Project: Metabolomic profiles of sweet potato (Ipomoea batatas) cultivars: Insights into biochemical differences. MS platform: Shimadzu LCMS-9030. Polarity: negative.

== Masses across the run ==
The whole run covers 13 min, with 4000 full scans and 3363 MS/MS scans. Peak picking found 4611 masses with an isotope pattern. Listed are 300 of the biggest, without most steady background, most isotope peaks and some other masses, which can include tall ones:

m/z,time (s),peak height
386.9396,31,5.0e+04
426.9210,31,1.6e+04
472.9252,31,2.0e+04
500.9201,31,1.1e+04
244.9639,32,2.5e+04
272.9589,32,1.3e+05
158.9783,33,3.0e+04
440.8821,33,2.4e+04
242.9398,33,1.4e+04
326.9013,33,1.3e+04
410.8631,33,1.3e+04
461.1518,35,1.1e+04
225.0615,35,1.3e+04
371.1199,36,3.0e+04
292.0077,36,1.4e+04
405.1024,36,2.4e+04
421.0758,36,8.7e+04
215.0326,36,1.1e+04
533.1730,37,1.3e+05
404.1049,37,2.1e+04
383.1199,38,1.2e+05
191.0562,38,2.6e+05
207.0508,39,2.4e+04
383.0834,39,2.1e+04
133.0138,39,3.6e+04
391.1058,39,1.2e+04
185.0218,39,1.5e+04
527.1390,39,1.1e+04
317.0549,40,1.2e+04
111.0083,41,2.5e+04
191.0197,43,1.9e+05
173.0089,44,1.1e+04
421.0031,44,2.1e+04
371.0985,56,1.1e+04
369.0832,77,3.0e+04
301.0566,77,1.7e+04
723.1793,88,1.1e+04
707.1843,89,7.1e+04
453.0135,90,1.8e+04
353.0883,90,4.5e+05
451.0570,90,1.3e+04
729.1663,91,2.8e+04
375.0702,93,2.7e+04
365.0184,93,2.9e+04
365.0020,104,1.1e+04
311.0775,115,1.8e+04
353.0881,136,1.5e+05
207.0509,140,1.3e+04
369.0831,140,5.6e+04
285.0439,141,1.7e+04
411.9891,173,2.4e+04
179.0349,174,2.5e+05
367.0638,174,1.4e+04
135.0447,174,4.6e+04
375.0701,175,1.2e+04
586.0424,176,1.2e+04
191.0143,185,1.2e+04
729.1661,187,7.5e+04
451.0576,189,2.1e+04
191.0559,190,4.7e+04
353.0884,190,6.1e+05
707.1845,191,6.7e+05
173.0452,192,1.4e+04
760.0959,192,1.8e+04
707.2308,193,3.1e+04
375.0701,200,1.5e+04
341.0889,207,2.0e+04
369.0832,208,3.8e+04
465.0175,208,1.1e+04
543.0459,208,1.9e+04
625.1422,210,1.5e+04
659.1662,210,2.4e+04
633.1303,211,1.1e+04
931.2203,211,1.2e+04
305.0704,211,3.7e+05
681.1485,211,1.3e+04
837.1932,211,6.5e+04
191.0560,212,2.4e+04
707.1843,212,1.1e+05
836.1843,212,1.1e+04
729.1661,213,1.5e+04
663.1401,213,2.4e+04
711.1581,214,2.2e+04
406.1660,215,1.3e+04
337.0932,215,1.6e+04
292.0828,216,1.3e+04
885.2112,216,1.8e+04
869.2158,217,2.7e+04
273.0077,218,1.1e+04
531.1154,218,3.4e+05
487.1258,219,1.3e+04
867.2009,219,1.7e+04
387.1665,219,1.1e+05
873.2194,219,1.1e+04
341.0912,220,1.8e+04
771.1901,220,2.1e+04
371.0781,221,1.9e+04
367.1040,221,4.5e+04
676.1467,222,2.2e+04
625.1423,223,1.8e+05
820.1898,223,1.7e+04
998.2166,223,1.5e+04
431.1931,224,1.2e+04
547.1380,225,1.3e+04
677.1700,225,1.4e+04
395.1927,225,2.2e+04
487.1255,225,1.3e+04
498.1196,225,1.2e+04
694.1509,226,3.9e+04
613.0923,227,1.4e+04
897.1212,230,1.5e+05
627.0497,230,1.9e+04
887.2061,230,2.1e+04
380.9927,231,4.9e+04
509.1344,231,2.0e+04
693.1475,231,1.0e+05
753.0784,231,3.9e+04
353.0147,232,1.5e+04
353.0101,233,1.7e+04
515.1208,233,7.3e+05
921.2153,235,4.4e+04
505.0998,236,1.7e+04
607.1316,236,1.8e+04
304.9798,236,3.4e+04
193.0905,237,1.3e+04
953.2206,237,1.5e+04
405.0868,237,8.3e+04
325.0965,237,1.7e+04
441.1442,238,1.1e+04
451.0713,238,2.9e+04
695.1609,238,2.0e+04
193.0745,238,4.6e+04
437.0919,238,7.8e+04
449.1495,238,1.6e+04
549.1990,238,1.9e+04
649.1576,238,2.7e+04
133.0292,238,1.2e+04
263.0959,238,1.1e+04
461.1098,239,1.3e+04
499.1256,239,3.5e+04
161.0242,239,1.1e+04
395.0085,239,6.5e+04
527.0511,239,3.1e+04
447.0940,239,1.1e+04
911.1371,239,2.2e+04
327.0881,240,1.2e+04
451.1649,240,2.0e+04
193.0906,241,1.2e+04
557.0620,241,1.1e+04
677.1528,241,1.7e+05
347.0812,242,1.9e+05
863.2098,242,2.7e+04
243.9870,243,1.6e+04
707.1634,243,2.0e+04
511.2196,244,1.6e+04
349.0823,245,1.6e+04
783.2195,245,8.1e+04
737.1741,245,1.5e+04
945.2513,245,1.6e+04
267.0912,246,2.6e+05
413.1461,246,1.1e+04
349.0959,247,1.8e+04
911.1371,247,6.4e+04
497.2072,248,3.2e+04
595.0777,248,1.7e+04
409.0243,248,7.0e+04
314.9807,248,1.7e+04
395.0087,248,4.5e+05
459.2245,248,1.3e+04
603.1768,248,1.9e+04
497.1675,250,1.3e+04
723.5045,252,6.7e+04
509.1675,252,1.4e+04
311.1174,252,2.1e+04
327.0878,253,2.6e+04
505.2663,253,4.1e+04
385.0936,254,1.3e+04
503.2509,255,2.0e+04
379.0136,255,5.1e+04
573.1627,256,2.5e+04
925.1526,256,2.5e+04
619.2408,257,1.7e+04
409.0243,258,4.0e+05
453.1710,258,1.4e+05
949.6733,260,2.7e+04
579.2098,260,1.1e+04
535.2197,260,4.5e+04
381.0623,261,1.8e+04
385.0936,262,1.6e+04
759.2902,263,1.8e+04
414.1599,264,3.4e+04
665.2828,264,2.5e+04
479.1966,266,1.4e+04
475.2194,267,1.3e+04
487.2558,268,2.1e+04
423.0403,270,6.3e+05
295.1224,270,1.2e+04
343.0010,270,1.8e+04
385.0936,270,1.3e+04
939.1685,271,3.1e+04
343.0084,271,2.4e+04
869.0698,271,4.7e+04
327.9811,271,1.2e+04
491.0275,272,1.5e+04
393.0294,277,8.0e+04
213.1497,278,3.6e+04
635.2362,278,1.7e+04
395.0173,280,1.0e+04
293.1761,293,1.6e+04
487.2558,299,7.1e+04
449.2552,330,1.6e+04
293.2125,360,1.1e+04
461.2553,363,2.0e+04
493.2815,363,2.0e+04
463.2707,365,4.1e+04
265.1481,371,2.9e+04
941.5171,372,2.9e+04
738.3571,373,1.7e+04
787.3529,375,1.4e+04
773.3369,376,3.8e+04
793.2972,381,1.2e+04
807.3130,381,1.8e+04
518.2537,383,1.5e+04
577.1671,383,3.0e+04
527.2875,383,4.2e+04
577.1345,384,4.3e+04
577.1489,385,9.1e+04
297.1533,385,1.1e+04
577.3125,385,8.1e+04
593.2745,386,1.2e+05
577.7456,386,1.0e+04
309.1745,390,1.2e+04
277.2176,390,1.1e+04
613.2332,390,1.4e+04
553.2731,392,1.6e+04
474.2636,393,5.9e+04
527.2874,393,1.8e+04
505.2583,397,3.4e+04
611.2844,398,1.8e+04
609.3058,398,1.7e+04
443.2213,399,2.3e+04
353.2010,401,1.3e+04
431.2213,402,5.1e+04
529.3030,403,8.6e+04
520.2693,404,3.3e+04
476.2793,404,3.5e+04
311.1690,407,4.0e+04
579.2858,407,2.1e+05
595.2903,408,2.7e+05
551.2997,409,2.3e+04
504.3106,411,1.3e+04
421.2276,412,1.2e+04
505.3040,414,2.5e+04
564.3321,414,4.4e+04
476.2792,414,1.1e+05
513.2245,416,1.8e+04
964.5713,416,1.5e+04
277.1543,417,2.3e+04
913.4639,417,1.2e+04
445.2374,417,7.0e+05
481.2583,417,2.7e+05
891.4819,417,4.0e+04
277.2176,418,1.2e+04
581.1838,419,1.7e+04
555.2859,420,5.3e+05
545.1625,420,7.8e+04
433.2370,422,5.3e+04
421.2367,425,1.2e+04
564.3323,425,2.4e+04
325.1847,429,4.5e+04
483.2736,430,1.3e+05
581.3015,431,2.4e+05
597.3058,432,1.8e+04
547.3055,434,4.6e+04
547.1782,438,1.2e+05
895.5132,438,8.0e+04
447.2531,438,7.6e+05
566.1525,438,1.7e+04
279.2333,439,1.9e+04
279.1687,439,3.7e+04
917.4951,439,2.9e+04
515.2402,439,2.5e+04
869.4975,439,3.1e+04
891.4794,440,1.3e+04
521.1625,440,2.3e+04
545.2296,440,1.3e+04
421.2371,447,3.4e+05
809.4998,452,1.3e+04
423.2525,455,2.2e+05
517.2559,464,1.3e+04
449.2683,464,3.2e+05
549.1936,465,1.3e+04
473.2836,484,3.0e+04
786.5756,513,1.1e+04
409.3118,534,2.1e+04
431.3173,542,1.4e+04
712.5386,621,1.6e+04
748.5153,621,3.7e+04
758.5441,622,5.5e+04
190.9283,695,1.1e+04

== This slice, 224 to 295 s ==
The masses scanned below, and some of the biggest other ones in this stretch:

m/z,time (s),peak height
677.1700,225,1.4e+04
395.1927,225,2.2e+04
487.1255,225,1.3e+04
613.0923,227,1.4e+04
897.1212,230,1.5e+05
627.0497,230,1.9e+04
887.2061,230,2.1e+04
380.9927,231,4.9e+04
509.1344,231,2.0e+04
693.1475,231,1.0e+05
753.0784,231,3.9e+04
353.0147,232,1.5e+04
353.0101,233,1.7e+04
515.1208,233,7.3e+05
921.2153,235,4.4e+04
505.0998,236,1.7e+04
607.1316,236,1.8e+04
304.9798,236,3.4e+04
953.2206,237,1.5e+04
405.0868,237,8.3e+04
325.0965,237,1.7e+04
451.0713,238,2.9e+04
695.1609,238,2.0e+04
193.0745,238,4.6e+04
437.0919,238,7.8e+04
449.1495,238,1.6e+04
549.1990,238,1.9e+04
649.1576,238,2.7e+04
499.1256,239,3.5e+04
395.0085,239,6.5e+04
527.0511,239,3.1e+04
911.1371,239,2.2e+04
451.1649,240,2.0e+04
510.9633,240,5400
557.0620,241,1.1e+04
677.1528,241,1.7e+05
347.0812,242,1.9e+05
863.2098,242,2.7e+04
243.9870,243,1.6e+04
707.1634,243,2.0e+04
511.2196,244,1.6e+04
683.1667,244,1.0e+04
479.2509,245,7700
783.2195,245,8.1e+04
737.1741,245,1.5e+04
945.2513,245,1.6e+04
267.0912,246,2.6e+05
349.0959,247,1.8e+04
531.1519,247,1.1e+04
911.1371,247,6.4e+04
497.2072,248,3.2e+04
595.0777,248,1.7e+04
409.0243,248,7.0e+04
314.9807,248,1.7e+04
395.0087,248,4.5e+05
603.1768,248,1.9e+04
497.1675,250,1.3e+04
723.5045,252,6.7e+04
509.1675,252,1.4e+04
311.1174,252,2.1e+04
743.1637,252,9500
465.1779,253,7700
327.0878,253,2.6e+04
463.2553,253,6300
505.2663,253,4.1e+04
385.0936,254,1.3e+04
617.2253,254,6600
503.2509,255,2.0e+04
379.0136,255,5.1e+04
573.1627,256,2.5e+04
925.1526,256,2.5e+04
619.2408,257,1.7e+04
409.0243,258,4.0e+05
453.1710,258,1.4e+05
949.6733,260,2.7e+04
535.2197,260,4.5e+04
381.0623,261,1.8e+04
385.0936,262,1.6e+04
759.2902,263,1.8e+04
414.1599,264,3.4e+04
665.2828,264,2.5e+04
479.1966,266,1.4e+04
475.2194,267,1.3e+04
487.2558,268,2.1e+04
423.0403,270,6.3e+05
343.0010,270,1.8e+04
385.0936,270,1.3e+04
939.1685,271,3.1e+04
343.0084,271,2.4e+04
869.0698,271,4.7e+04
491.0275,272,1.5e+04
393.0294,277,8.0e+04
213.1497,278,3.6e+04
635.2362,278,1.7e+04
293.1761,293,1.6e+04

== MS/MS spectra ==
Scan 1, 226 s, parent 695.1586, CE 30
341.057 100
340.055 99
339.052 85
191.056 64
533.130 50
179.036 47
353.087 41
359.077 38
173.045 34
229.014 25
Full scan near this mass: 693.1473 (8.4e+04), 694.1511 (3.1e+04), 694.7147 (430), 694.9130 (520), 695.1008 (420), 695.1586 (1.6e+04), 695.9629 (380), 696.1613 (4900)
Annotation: Likely formula C34H32O16 ([M-H]-, ion C34H31O16-). (p = 0.91). Class: Organooxygen compounds. A better scan would help confirm this.
Annotated peaks:
  173.045 C7H9O5-
  179.036 C9H7O4-
  191.056 C7H11O6-
  339.052 C18H11O7-
  353.087 C16H17O9-
  359.077 C18H15O8-
  533.130 C25H25O13- loss of C9H6O3
Ranked candidates for C34H32O16 [M-H]-:
  0.08 O=C(C=Cc1ccc(O)c(O)c1)OC1C(O)CC(O)(C(=O)O)CC1OC(=O)C1C(c2ccc(O)c(O)c2)C(C(=O)O)C1c1ccc(O)c(O)c1 (in silico)
  0.05 O=C(C=Cc1ccc(O)c(O)c1)OC1CC(O)(C(=O)O)CC(O)C1OC(=O)C1C(c2ccc(O)c(O)c2)C(C(=O)O)C1c1ccc(O)c(O)c1 (in silico)
  0.87 not listed

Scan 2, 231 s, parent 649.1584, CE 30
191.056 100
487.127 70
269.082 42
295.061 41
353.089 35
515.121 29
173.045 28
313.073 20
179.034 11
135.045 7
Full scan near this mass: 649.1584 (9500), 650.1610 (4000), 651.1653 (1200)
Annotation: Tentatively O=C(C=Cc1ccc(O)c(O)c1)OC1CC(O)(C(=O)O)CC(OC(=O)C=Cc2ccc(O)c(O)c2)C1OC(=O)Cc1ccc(O)cc1 or a related isomer (C33H30O14, [M-H]-). (p = 0.51). Class: Organooxygen compounds.
Annotated peaks:
  135.045 C8H7O2-
  173.045 C7H9O5-
  179.034 C9H7O4-
  191.056 C7H11O6-
  269.082 C16H13O4-
  295.061 C17H11O5-
  313.073 C17H13O6-
  515.121 C25H23O12- loss of C8H6O2

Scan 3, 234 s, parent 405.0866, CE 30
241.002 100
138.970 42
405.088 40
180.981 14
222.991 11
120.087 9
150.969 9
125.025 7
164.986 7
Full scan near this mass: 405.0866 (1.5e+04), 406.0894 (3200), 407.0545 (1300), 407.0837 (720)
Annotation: Likely formula C16H22O10S ([M-H]-, ion C16H21O10S-). (p = 0.95).
Annotated peaks:
  138.970 C2H3O5S-
  164.986 C4H5O5S-
  180.981 C4H5O6S-
  222.991 C6H7O7S- loss of C10H14O3
  241.002 C6H9O8S- loss of C10H12O2
  405.088 C16H21O10S- (precursor)
Ranked candidates for C16H22O10S [M-H]-:
  0.06 C=CCc1ccc(OC2OC(COS(=O)(=O)O)C(O)C(O)C2O)c(OC)c1 (in silico)
  0.04 CC(=O)CCc1ccc(OC2OC(COS(=O)(=O)O)C(O)C(O)C2O)cc1 (in silico)
  0.90 not listed

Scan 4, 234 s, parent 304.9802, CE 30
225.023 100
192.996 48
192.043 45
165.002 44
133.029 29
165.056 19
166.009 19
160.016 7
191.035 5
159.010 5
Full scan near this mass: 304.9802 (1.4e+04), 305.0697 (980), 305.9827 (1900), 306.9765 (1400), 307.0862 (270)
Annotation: Likely formula C10H10O7S2 ([M-H]-, ion C10H9O7S2-). (p = 0.92).
Annotated peaks:
  133.029 C8H5O2- loss of C2H4O5S2
  165.002 C8H5O2S- loss of C2H4O5S
  165.056 C9H9O3- loss of CO4S2
  166.009 C8H6O2S-•
  191.035 C10H7O4- loss of H2O3S2
  192.043 C10H8O4-•
  192.996 C9H5O3S- loss of CH4O4S
  225.023 C10H9O4S- loss of SO3

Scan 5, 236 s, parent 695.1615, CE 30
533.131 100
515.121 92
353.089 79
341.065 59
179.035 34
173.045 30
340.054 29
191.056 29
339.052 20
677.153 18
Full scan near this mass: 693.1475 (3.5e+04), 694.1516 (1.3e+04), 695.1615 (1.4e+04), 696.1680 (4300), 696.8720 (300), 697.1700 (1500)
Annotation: Comes out with scan 2, and together they fit one molecule, C33H30O14, as [M-H]- there and [M+HCOO]- here. That would make the ion C34H31O16-.
Annotated peaks:
  173.045 C7H9O5-
  179.035 C9H7O4-
  191.056 C7H11O6-
  339.052 C18H11O7-
  341.065 C18H13O7-
  515.121 C25H23O12- loss of C9H8O4
  533.131 C25H25O13- loss of C9H6O3
  677.153 C34H29O15- loss of H2O

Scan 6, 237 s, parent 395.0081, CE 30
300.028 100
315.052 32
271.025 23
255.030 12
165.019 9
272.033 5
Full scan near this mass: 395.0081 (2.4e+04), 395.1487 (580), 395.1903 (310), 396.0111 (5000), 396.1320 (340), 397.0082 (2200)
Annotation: The ion is C16H11O10S-. (p = 1.00). Class: Flavonoids.
Annotated peaks:
  165.019 C8H5O4-
  300.028 C15H8O7-•
  315.052 C16H11O7- loss of SO3

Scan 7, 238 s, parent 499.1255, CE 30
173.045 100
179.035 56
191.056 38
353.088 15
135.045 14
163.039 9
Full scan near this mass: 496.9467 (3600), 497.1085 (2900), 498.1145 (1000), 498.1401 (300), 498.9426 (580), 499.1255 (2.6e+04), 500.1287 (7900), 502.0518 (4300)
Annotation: Likely formula C25H24O11 ([M-H]-, ion C25H23O11-). (p = 1.00). Class: Organooxygen compounds.
Annotated peaks:
  135.045 C8H7O2-
  163.039 C9H7O3-
  173.045 C7H9O5-
  179.035 C9H7O4-
  191.056 C7H11O6-
  353.088 C16H17O9- loss of C9H6O2
Ranked candidates for C25H24O11 [M-H]-:
  0.04 O=C(C=Cc1ccc(O)c(O)c1)OC1CC(O)(C(=O)O)CC(O)C1OC(=O)C=Cc1ccc(O)cc1
  0.04 O=C(C=Cc1cccc(O)c1)OC1CC(O)(C(=O)O)CC(O)C1OC(=O)C=Cc1ccc(O)c(O)c1
  0.04 O=C(C=Cc1ccc(O)cc1)OC1CC(O)(C(=O)O)CC(O)C1OC(=O)C=Cc1ccc(O)c(O)c1 (in silico)
  0.04 O=C(C=Cc1ccc(O)cc1)OC1CC(O)(C(=O)O)CC(OC(=O)C=Cc2ccc(O)c(O)c2)C1O
  0.84 not listed

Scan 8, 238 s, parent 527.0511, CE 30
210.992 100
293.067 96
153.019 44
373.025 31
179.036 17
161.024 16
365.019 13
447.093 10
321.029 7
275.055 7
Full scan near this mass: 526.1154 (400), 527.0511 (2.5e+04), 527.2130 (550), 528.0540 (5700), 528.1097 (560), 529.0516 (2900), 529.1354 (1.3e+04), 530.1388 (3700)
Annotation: Ranked ion formulas (unconfirmed): C21H19O14S-, score 0.83. The first would be C21H20O14S as [M-H]-. If C21H19O14S-: assigned product ions: 447.093 C21H19O11-, 373.025 C14H13O10S-, 365.019 C12H13O11S-, 321.029 C11H13O9S-, 293.067 C14H13O7-, 275.055 C14H11O6-, 210.992 C5H7O7S-, 179.036 C9H7O4-, 161.024 C9H5O3-, 153.019 C7H5O4-. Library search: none.

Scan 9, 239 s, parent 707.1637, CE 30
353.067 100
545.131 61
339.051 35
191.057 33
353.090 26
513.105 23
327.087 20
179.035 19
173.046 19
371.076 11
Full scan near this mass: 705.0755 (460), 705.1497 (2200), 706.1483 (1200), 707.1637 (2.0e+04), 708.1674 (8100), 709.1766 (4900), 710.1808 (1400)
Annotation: The ion is C35H31O16-. (p = 0.99). Class: 2-arylbenzofuran flavonoids.
Annotated peaks:
  173.046 C7H9O5-
  179.035 C9H7O4-
  191.057 C7H11O6-
  327.087 C18H15O6-
  339.051 C18H11O7-
  353.067 C19H13O7-
  371.076 C19H15O8-
  513.105 C25H21O12- loss of C10H10O4
  545.131 C26H25O13- loss of C9H6O3

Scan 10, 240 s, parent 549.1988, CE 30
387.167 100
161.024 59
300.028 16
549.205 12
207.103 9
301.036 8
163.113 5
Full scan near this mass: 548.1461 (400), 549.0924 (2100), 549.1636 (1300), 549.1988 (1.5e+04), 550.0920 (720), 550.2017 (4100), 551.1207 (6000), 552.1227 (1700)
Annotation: The ion is C27H33O12-. (p = 0.99).
Annotated peaks:
  161.024 C9H5O3-
  163.113 C11H15O-
  207.103 C12H15O3-
  300.028 C15H8O7-•
  301.036 C15H9O7-
  387.167 C18H27O9- loss of C9H6O3

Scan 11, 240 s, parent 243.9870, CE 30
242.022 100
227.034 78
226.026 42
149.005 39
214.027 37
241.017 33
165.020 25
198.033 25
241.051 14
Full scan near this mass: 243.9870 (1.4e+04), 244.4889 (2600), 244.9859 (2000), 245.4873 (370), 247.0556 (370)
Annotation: Likely multiply charged ion. Another ion of the same compound would help confirm this. (p = 0.90)

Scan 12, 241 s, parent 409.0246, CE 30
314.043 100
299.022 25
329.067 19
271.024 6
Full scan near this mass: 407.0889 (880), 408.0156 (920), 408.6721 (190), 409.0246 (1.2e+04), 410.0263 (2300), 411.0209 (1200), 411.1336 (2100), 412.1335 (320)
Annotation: Likely formula C17H14O10S ([M-H]-, ion C17H13O10S-). (p = 0.99). Class: Flavonoids.
Annotated peaks:
  314.043 C16H10O7-•
  329.067 C17H13O7- loss of SO3

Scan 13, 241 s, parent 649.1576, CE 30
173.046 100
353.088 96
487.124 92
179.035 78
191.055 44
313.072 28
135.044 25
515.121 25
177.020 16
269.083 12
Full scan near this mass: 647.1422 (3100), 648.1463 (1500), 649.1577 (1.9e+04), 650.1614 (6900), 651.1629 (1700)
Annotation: Tentatively O=C(C=Cc1ccc(O)c(O)c1)OC1CC(O)(C(=O)O)CC(OC(=O)C=Cc2ccc(O)c(O)c2)C1OC(=O)Cc1ccc(O)cc1 or a related isomer (C33H30O14, [M-H]-). (p = 0.51). Class: Organooxygen compounds.
Annotated peaks:
  135.044 C8H7O2-
  173.046 C7H9O5-
  177.020 C9H5O4-
  179.035 C9H7O4-
  191.055 C7H11O6-
  313.072 C17H13O6-
  353.088 C16H17O9-
  487.124 C24H23O11- loss of C9H6O3
  515.121 C25H23O12- loss of C8H6O2

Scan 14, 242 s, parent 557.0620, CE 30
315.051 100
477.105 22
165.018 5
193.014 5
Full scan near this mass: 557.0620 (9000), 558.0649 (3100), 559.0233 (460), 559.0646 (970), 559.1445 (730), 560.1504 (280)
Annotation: Likely formula C22H22O15S ([M-H]-, ion C22H21O15S-). (p = 0.99).
Annotated peaks:
  193.014 C9H5O5-
  315.051 C16H11O7-
  477.105 C22H21O12- loss of SO3

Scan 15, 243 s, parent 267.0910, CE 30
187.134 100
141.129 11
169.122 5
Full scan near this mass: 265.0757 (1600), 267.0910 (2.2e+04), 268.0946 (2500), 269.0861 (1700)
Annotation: Likely formula C10H20O6S ([M-H]-, ion C10H19O6S-). (p = 0.82).
Annotated peaks:
  169.122 C10H17O2- loss of H2O4S
  187.134 C10H19O3- loss of SO3

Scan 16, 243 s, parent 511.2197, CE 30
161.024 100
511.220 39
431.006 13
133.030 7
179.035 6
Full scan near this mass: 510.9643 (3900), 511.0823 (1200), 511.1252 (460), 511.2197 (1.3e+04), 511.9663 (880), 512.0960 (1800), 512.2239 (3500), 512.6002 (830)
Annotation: Likely formula C25H36O11 ([M-H]-, ion C25H35O11-). (p = 0.99).
Annotated peaks:
  133.030 C8H5O2-
  161.024 C9H5O3-
  179.035 C9H7O4-
  511.220 C25H35O11- (precursor)

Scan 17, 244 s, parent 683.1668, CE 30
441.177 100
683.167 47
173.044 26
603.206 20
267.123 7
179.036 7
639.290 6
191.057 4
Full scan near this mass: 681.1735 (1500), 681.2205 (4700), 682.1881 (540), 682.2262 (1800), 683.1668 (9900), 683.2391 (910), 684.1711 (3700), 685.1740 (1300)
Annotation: Ranked ion formulas (unconfirmed): C30H37O14P2-, score 0.72. The first would be C30H38O14P2 as [M-H]-. If C30H37O14P2-: peaks explained: 267.123 C14H19O5-, 191.057 C7H11O6-, 179.036 C9H7O4-, 173.044 C7H9O5-. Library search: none.

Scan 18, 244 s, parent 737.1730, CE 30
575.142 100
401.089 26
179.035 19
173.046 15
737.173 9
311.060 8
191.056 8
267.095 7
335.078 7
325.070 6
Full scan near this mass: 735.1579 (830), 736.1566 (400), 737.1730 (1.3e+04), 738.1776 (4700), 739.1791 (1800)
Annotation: Likely formula C36H34O17 ([M-H]-, ion C36H33O17-). (p = 0.92).
Annotated peaks:
  173.046 C7H9O5-
  179.035 C9H7O4-
  191.056 C7H11O6-
  311.060 C10H15O11-
  325.070 C18H13O6-
  335.078 C16H15O8-
  401.089 C20H17O9-
  575.142 C27H27O14- loss of C9H6O3
  737.173 C36H33O17- (precursor)

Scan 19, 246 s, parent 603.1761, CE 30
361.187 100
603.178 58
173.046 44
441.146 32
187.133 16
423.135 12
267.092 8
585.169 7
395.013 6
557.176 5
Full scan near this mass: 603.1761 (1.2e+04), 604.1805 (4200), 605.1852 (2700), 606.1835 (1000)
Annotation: Likely formula C26H36O14S ([M-H]-, ion C26H35O14S-). (p = 0.83).
Annotated peaks:
  173.046 C7H9O5-
  187.133 C10H19O3-
  361.187 C17H29O8-
  423.135 C17H27O10S- loss of C9H8O4
  603.178 C26H35O14S- (precursor)

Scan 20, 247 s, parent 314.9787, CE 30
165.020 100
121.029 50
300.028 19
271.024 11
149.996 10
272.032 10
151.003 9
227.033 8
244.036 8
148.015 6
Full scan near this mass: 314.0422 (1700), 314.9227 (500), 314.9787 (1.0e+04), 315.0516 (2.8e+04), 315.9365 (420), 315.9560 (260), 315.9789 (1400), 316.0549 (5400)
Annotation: Ranked ion formulas (unconfirmed): C12H5F2O6S-, score 0.09. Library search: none. The spectrum may be mixed.

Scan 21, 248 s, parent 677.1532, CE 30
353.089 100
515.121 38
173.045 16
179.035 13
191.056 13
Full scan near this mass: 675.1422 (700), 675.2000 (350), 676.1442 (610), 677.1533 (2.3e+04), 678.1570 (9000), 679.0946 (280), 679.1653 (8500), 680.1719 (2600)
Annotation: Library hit: 3,4,5-tricaffeoylquinic acid; C34H30O15; [M-H]-; O=C(C=Cc1ccc(O)c(O)c1)OC1CC(O)(C(=O)O)CC(OC(=O)C=Cc2ccc(O)c(O)c2)C1OC(=O)C=Cc1ccc(O)c(O)c1.
Annotated peaks:
  173.045 C7H9O5-
  179.035 C9H7O4- caffeate
  191.056 C7H11O6- quinate
  353.089 C16H17O9-
  515.121 C25H23O12- loss of C9H6O3

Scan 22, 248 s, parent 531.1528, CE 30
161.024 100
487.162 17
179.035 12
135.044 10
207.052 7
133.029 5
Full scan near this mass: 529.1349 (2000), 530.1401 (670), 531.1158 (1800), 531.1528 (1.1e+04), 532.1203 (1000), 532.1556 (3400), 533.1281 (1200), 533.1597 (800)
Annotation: Likely formula C26H28O12 ([M-H]-, ion C26H27O12-). (p = 0.99).
Annotated peaks:
  133.029 C8H5O2-
  135.044 C8H7O2-
  161.024 C9H5O3-
  179.035 C9H7O4-
  207.052 C7H11O7-
  487.162 C25H27O10- loss of CO2

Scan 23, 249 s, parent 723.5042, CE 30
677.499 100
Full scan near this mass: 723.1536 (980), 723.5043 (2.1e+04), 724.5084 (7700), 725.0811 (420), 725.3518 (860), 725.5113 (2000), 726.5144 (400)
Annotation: Losses from the precursor: CH2O2 to 677.499. Ranked ion formulas (unconfirmed): C41H71O10-, score 0.62. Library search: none.

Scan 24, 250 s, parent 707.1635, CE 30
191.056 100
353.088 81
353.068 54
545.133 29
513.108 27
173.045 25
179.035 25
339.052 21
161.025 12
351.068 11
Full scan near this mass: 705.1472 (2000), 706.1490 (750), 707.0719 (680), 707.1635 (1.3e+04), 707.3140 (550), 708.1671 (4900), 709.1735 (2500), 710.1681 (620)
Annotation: The ion is C35H31O16-. (p = 0.97).
Annotated peaks:
  161.025 C9H5O3-
  173.045 C7H9O5-
  179.035 C9H7O4-
  191.056 C7H11O6-
  339.052 C18H11O7-
  353.068 C19H13O7-
  353.088 C16H17O9-

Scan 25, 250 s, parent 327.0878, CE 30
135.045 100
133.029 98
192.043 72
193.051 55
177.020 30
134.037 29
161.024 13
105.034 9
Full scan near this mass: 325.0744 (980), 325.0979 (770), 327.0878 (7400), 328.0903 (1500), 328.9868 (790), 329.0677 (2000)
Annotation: Likely formula C18H16O6 ([M-H]-, ion C18H15O6-). (p = 0.98).
Annotated peaks:
  105.034 C7H5O-
  133.029 C8H5O2- loss of C10H10O4
  134.037 C8H6O2-•
  135.045 C8H7O2- loss of C10H8O4
  161.024 C9H5O3- loss of C9H10O3
  177.020 C9H5O4- loss of C9H10O2
  192.043 C10H8O4-•
  193.051 C10H9O4- loss of C8H6O2
Ranked candidates for C18H16O6 [M-H]-:
  0.13 COC(=O)C=Cc1ccc2c(c1)OCC(c1ccc(O)c(O)c1)O2 (in silico)
  0.12 COC(=O)C=Cc1cc(O)c2c(c1)CC(c1ccc(O)c(O)c1)O2
  0.75 not listed

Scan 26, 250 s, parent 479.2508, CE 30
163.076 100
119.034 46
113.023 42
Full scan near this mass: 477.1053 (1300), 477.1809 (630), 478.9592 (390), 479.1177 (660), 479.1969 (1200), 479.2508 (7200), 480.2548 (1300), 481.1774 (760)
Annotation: The ion is C22H39O11-. (p = 0.98).
Annotated peaks:
  119.034 C4H7O4-
  163.076 C10H11O2-

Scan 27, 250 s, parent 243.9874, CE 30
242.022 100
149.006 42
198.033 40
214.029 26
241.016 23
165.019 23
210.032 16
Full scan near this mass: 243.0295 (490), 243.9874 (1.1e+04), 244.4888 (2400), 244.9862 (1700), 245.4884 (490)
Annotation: Likely multiply charged ion. Another ion of the same compound would help confirm this. (p = 0.90)

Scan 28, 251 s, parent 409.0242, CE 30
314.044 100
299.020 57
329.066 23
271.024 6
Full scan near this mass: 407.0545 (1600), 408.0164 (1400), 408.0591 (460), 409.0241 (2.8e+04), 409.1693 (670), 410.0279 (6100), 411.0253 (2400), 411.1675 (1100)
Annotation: Likely formula C17H14O10S ([M-H]-, ion C17H13O10S-). (p = 0.99). Class: Flavonoids.
Annotated peaks:
  314.044 C16H10O7-•
  329.066 C17H13O7- loss of SO3

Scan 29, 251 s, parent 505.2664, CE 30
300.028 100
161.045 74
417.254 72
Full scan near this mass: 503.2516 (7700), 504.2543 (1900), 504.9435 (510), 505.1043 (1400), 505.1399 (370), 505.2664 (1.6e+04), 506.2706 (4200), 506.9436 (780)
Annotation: Tentative composition C24H41O11-. Much of the strong signal is not assigned to this ion.

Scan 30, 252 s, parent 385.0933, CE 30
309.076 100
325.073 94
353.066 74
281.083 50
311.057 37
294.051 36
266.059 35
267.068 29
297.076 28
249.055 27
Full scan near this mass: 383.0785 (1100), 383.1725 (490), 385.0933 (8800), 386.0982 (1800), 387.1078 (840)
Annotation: The ion is C20H17O8-. (p = 1.00).
Annotated peaks:
  249.055 C16H9O3- loss of C4H8O5
  266.059 C16H10O4-•
  281.083 C17H13O4- loss of C3H4O4
  297.076 C17H13O5- loss of C3H4O3
  309.076 C18H13O5- loss of C2H4O3
  311.057 C17H11O6- loss of C3H6O2
  325.073 C18H13O6- loss of C2H4O2
  353.066 C19H13O7- loss of CH4O

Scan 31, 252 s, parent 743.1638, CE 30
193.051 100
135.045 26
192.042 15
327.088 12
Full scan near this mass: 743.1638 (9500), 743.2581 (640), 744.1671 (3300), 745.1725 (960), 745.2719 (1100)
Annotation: Ranked ion formulas (unconfirmed): C38H31O16-, score 0.63. The first would be C38H32O16 as [M-H]-. If C38H31O16-: assigned product ions: 327.088 C18H15O6-, 193.051 C10H9O4-, 135.045 C8H7O2-. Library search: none.

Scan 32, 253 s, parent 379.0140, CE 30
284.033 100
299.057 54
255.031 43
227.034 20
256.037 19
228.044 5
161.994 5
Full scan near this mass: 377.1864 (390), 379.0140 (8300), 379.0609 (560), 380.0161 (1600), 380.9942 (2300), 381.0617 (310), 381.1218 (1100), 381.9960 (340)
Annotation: Likely formula C16H12O9S ([M-H]-, ion C16H11O9S-). (p = 0.99). Class: Flavonoids.
Annotated peaks:
  227.034 C13H7O4- loss of C3H4O5S
  284.033 C15H8O6-•
Ranked candidates for C16H12O9S [M-H]-:
  0.13 COc1c(-c2ccc(O)cc2)oc2cc(OS(=O)(=O)O)cc(O)c2c1=O (in silico)
  0.87 not listed

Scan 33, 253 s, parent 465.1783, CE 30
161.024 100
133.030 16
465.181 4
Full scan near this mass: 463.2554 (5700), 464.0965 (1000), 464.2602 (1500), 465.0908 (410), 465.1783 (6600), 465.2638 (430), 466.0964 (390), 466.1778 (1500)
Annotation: Likely formula C23H30O10 ([M-H]-, ion C23H29O10-). (p = 0.82).
Annotated peaks:
  133.030 C8H5O2-
  161.024 C9H5O3-
  465.181 C23H29O10- (precursor)

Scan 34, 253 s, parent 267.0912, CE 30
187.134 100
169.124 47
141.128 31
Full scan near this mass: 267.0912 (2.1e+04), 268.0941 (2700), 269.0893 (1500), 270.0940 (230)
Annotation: Likely formula C10H20O6S ([M-H]-, ion C10H19O6S-). (p = 0.82).
Annotated peaks:
  141.128 C9H17O- loss of CH2O5S
  169.124 C10H17O2- loss of H2O4S
  187.134 C10H19O3- loss of SO3

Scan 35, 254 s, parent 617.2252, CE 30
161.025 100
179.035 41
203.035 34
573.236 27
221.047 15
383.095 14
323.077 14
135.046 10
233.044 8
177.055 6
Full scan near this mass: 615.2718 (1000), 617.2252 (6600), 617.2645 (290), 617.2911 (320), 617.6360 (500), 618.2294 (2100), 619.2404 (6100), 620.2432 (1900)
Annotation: Likely formula C31H38O13 ([M-H]-, ion C31H37O13-). (p = 0.81).
Annotated peaks:
  161.025 C9H5O3-
  177.055 C10H9O3-
  179.035 C9H7O4-
  203.035 C11H7O4-
  233.044 C12H9O5-
  323.077 C15H15O8-
  573.236 C30H37O11- loss of CO2

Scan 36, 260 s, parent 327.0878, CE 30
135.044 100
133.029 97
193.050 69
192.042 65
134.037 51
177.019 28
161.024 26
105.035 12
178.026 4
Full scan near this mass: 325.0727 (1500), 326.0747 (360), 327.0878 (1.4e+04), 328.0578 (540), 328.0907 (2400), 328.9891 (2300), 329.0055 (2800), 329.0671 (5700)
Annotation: Likely formula C18H16O6 ([M-H]-, ion C18H15O6-). (p = 0.98).
Annotated peaks:
  105.035 C7H5O-
  133.029 C8H5O2- loss of C10H10O4
  134.037 C8H6O2-•
  135.044 C8H7O2- loss of C10H8O4
  161.024 C9H5O3- loss of C9H10O3
  177.019 C9H5O4- loss of C9H10O2
  192.042 C10H8O4-•
  193.050 C10H9O4- loss of C8H6O2
Ranked candidates for C18H16O6 [M-H]-:
  0.13 COC(=O)C=Cc1ccc2c(c1)OCC(c1ccc(O)c(O)c1)O2 (in silico)
  0.12 COC(=O)C=Cc1cc(O)c2c(c1)CC(c1ccc(O)c(O)c1)O2
  0.75 not listed

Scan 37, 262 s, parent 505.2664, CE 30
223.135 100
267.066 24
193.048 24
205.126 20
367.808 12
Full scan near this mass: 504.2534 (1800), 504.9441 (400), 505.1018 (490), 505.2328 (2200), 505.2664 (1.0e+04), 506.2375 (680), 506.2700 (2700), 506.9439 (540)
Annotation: Tentative composition C24H41O11-. (p = 0.80).
Annotated peaks:
  223.135 C13H19O3-
  267.066 C16H11O4-

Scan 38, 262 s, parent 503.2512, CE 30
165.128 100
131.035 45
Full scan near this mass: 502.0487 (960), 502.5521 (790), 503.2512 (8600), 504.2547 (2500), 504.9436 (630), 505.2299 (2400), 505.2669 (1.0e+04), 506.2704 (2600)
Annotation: Tentative composition C24H39O11-. A better scan would help confirm this. (p = 0.81).
Annotated peaks:
  131.035 C5H7O4-
  165.128 C11H17O-
Ranked candidates for C24H40O11 [M-H]-:
  0.10 CC1=CC(=O)CC(C)(C)C1CCC(C)OC1OC(COC2OCC(O)C(O)C2O)C(O)C(O)C1O
  0.90 not listed

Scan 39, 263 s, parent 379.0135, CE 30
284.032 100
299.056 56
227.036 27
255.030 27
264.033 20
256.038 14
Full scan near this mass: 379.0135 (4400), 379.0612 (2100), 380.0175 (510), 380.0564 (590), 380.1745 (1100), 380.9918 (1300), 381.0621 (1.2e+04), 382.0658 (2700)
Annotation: Likely formula C16H12O9S ([M-H]-, ion C16H11O9S-). (p = 0.98).
Annotated peaks:
  256.038 C14H8O5-•
  284.032 C15H8O6-•
  299.056 C16H11O6- loss of SO3
Ranked candidates for C16H12O9S [M-H]-:
  0.13 COc1c(-c2ccc(O)cc2)oc2cc(OS(=O)(=O)O)cc(O)c2c1=O (in silico)
  0.87 not listed

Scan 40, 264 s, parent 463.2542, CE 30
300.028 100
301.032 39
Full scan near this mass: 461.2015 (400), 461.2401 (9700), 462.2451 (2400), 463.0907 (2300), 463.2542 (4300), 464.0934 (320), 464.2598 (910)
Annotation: Tentative composition C22H39O10-. A better scan would help confirm this. Much of the strong signal is not assigned to this ion.

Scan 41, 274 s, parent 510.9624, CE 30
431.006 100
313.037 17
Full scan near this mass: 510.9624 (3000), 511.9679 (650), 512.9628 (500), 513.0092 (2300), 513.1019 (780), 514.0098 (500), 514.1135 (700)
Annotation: Tentative composition C17H12NaO13S2-. Another ion of the same compound would help confirm this. (p = 0.74).
Annotated peaks:
  431.006 C17H12NaO10S- loss of SO3

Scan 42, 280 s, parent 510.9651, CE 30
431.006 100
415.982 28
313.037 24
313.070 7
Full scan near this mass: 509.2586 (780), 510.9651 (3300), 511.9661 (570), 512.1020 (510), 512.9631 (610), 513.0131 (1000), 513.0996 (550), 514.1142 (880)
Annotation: Tentative composition C17H12NaO13S2-. Another ion of the same compound would help confirm this. (p = 0.66).
Annotated peaks:
  415.982 C16H9NaO10S-•
  431.006 C17H12NaO10S- loss of SO3

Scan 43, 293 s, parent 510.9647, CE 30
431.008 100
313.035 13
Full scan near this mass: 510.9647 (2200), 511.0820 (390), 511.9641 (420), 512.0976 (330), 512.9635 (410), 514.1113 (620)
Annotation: Tentative composition C17H12NaO13S2-. Another ion of the same compound would help confirm this.

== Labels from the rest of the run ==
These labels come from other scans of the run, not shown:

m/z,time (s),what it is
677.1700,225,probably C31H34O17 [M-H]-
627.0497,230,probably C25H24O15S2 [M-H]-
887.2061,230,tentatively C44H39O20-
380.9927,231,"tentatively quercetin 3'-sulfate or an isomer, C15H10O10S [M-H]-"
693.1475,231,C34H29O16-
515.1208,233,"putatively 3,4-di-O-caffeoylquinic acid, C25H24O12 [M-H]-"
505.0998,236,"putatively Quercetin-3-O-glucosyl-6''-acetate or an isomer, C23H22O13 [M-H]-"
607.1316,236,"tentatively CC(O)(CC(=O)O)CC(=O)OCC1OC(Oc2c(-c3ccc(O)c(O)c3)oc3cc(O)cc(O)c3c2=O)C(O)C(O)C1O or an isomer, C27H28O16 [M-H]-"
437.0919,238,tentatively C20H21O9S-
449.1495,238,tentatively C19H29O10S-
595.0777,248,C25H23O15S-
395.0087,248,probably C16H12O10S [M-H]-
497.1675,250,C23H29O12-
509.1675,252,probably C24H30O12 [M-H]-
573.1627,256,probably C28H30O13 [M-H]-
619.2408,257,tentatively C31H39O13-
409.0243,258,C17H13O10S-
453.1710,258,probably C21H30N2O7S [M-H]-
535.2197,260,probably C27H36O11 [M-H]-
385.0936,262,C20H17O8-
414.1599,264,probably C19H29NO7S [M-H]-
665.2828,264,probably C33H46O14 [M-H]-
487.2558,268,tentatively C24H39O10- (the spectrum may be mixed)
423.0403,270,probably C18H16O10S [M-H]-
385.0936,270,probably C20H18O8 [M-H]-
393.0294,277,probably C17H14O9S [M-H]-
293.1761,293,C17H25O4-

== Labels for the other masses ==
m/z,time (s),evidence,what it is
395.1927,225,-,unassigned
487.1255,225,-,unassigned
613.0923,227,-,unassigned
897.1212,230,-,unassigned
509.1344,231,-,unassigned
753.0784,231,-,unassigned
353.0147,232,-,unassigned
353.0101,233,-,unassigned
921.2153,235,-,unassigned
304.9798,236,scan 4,probably C10H10O7S2 [M-H]-
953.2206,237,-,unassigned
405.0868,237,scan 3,probably C16H22O10S [M-H]-
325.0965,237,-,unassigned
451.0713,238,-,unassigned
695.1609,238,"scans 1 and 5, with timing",probably [M+HCOO]- of the molecule that gives 649.1576 (C33H30O14)
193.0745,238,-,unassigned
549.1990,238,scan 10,C27H33O12-
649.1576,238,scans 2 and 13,"tentatively O=C(C=Cc1ccc(O)c(O)c1)OC1CC(O)(C(=O)O)CC(OC(=O)C=Cc2ccc(O)c(O)c2)C1OC(=O)Cc1ccc(O)cc1 or an isomer, C33H30O14 [M-H]-"
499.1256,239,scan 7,probably C25H24O11 [M-H]-
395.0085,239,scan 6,C16H11O10S-
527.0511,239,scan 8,unassigned
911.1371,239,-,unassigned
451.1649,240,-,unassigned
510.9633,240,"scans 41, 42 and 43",tentatively C17H12NaO13S2-
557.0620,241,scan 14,probably C22H22O15S [M-H]-
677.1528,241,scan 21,"putatively 3,4,5-tricaffeoylquinic acid, C34H30O15 [M-H]-"
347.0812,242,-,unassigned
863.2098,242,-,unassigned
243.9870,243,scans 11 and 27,probably a multiply charged ion
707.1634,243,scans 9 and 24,C35H31O16-
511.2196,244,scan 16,probably C25H36O11 [M-H]-
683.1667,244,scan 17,unassigned
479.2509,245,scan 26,C22H39O11-
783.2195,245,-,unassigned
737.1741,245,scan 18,probably C36H34O17 [M-H]-
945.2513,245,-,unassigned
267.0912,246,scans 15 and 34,probably C10H20O6S [M-H]-
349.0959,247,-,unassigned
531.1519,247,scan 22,probably C26H28O12 [M-H]-
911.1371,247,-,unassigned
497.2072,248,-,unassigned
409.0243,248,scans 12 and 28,probably C17H14O10S [M-H]-
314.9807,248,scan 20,unassigned
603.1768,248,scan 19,probably C26H36O14S [M-H]-
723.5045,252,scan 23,unassigned
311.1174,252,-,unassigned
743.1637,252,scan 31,unassigned
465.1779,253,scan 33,probably C23H30O10 [M-H]-
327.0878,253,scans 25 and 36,probably C18H16O6 [M-H]-
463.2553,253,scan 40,tentatively C22H39O10- (the spectrum may be mixed)
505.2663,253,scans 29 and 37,tentatively C24H41O11- (the spectrum may be mixed)
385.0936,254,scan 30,C20H17O8-
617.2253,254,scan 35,probably C31H38O13 [M-H]-
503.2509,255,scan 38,tentatively C24H39O11-
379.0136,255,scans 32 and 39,probably C16H12O9S [M-H]-
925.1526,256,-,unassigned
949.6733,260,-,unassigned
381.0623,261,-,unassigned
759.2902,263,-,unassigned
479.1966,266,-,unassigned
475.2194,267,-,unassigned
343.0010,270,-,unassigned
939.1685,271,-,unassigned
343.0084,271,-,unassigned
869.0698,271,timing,probably [2M+Na-2H]- of the molecule that gives 423.0403 (C18H16O10S)
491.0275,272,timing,probably [M-H+HCOONa]- of the molecule that gives 423.0403 (C18H16O10S)
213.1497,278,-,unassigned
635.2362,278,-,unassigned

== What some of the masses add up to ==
- At 238 s, 2 masses probably come from one molecule, tentatively O=C(C=Cc1ccc(O)c(O)c1)OC1CC(O)(C(=O)O)CC(OC(=O)C=Cc2ccc(O)c(O)c2)C1OC(=O)Cc1ccc(O)cc1 or an isomer (C33H30O14): 649.1576 [M-H]- and 695.1609 [M+HCOO]-.
- At 270 s, 3 masses probably come from one molecule, C18H16O10S: 423.0403 [M-H]-, 491.0275 [M-H+HCOONa]- and 869.0698 [2M+Na-2H]-.